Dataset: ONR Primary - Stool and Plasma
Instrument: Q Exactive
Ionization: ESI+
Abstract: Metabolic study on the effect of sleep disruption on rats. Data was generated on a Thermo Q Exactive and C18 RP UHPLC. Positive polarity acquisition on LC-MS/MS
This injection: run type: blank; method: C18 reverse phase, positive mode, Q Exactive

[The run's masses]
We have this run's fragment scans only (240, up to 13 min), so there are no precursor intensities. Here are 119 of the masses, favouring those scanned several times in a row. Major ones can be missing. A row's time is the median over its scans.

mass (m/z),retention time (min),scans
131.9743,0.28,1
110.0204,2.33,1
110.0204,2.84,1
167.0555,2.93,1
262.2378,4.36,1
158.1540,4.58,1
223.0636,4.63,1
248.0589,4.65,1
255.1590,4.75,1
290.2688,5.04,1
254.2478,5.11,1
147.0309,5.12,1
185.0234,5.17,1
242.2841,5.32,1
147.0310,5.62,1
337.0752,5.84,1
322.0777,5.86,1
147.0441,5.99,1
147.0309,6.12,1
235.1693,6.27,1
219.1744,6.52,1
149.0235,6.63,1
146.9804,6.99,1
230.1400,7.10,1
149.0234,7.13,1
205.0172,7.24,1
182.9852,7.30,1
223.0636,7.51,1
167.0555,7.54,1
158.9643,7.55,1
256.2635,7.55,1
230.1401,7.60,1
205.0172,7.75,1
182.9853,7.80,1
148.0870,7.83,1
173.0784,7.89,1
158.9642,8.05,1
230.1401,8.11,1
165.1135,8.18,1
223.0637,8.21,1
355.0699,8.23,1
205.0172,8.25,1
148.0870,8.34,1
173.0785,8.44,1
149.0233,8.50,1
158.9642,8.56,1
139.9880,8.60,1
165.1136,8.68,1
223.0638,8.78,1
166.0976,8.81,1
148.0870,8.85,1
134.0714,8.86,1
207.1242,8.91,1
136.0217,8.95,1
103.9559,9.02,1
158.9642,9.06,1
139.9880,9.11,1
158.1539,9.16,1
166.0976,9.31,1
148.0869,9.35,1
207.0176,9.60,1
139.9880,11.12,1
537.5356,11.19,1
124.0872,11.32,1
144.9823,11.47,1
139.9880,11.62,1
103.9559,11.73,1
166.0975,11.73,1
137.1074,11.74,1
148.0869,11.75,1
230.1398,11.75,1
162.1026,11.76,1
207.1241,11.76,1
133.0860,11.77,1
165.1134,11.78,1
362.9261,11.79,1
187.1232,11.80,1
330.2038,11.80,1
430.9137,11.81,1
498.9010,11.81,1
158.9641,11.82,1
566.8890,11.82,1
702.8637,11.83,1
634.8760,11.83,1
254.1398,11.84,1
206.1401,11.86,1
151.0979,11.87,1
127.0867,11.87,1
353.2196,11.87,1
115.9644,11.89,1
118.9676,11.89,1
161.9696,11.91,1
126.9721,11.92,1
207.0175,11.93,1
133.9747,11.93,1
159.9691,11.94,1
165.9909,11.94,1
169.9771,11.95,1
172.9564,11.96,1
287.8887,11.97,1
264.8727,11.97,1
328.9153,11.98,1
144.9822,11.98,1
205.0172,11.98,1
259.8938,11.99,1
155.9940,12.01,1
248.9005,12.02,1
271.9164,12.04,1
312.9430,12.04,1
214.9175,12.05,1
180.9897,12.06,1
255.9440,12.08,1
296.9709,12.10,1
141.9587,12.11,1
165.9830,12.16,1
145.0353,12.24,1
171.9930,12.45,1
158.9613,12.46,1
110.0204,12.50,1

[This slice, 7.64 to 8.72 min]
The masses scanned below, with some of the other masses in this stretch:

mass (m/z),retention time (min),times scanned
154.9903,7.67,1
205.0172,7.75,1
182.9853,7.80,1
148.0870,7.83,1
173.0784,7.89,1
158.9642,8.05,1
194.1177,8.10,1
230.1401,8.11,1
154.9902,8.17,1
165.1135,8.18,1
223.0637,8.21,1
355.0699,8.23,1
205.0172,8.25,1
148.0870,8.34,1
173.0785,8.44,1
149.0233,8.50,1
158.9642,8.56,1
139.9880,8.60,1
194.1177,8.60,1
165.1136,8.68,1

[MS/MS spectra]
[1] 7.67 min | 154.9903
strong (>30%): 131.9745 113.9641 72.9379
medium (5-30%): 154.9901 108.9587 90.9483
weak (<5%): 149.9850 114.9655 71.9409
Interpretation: Likely inorganic or metal-containing ion.

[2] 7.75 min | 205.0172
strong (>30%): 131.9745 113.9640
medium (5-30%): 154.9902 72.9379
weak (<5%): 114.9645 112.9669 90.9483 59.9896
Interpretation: Likely inorganic or metal-containing ion.

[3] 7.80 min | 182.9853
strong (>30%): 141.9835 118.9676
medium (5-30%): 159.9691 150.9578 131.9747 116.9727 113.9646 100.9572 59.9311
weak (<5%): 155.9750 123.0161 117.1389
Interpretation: Likely inorganic or metal-containing ion.

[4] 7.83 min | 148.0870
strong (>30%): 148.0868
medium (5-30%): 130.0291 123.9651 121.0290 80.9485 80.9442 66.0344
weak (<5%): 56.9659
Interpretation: Ion formula probably C8H10N3+. A better scan would help confirm this.

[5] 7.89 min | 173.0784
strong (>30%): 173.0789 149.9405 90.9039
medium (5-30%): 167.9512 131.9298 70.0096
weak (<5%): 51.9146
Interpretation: Ion formula probably C6H14NaO4+. Some main peaks are unassigned, so the spectrum may be mixed.

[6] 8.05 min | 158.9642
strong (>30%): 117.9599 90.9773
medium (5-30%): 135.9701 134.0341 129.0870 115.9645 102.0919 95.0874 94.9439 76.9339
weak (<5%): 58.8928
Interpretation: Likely salt cluster ion.

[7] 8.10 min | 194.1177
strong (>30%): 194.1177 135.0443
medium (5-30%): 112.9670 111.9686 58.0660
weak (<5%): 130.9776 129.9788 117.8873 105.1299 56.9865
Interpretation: The ion is C11H16NO2+. A better scan would help confirm this.
Peak formulas, by exact mass:
- 194.1177 precursor
- 135.0443 C8H7O2+
- 58.0660 C3H8N+
Candidates for C11H16NO2 [M]+, with the chance of each:
- 47% (4-carboxyphenyl)methyl-trimethylazanium, C[N+](C)(C)Cc1ccc(C(=O)O)cc1
- 53% something else

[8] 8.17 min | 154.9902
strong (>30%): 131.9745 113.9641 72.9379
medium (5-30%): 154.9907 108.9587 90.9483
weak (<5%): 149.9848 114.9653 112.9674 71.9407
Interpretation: Likely inorganic or metal-containing ion.

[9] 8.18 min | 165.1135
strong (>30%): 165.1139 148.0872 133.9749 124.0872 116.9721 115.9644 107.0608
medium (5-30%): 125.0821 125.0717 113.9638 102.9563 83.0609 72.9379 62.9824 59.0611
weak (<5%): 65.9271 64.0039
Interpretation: Ion formula probably C8H13N4+.
Peak formulas, by exact mass:
- 165.1139 precursor
- 148.0872 C8H10N3+
- 125.0821 C5H9N4+
- 124.0872 C6H10N3+
- 107.0608 C6H7N2+
- 83.0609 C4H7N2+
- 59.0611 C2H7N2+

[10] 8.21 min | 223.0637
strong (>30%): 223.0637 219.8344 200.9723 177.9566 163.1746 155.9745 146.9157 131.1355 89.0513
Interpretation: Likely inorganic or metal-containing ion. A better scan would help confirm this.

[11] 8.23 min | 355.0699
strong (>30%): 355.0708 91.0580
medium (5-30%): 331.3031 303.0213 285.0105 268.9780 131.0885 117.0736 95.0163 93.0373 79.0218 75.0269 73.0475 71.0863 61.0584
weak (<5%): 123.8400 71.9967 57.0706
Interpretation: Likely siloxane background ion. A better scan would help confirm this.

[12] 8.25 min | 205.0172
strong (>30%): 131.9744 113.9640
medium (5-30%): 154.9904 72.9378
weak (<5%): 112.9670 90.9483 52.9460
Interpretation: Likely inorganic or metal-containing ion.

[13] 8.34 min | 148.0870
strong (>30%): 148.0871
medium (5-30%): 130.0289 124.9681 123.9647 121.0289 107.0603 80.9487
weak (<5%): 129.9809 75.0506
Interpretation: Ion formula probably C8H10N3+.

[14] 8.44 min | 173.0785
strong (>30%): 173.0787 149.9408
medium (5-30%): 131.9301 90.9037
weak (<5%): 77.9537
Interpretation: Likely inorganic or metal-containing ion. A better scan would help confirm this.

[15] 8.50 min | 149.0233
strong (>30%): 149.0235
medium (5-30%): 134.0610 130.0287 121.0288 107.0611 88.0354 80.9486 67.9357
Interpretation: Ion formula probably C8H5O3+.

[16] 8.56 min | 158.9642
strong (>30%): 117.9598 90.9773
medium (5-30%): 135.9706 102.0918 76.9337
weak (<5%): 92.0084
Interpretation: Likely salt cluster ion.

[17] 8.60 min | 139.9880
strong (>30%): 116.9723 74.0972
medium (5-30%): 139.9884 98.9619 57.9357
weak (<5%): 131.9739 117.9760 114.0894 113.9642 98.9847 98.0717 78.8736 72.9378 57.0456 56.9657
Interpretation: Likely inorganic or metal-containing ion. A better scan would help confirm this.

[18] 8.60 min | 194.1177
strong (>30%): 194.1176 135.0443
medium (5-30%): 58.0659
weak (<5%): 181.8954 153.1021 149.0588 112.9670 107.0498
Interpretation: Tentatively (4-carboxyphenyl)methyl-trimethylazanium, C[N+](C)(C)Cc1ccc(C(=O)O)cc1 (C11H16NO2, [M]+).
Peak formulas, by exact mass:
- 194.1176 precursor
- 135.0443 C8H7O2+
- 107.0498 C7H7O+
- 58.0659 C3H8N+
Candidates for C11H16NO2 [M]+, with the chance of each:
- 57% (4-carboxyphenyl)methyl-trimethylazanium, C[N+](C)(C)Cc1ccc(C(=O)O)cc1
- 6% (3-carboxyphenyl)methyl-trimethylazanium, C[N+](C)(C)Cc1cccc(C(=O)O)c1
- 37% something else

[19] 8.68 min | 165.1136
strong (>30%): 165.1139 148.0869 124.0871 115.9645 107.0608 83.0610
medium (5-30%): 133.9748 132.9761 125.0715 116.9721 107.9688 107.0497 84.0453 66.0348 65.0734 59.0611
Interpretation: Ion formula probably C8H13N4+.
Peak formulas, by exact mass:
- 165.1139 precursor
- 148.0869 C8H10N3+
- 124.0871 C6H10N3+
- 107.0608 C6H7N2+
- 83.0610 C4H7N2+
- 66.0348 C4H4N+
- 59.0611 C2H7N2+

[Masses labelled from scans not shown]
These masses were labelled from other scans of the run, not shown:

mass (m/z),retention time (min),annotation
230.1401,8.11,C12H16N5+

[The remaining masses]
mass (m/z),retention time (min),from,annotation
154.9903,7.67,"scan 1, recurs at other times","probably an inorganic or metal-containing ion (perhaps background, or a peak's tail)"
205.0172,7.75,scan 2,probably an inorganic or metal-containing ion
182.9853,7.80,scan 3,probably an inorganic or metal-containing ion
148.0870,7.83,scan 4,tentatively C8H10N3+
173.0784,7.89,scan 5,tentatively C6H14NaO4+ (the spectrum may be mixed)
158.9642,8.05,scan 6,probably a salt cluster ion
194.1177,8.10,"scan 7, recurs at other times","probably C11H16NO2+ (perhaps background, or a peak's tail)"
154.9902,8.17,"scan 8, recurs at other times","probably an inorganic or metal-containing ion (perhaps background, or a peak's tail)"
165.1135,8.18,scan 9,tentatively C8H13N4+
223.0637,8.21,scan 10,probably an inorganic or metal-containing ion
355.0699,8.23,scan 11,probably a siloxane background ion
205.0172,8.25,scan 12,probably an inorganic or metal-containing ion
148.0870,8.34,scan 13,tentatively C8H10N3+
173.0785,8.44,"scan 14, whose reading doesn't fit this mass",unknown
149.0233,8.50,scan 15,tentatively C8H5O3+
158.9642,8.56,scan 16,probably a salt cluster ion
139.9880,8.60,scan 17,probably an inorganic or metal-containing ion
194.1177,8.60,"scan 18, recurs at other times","tentatively (4-carboxyphenyl)methyl-trimethylazanium, C11H16NO2 [M]+, usually a lab contaminant (perhaps background, or a peak's tail)"
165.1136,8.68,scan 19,tentatively C8H13N4+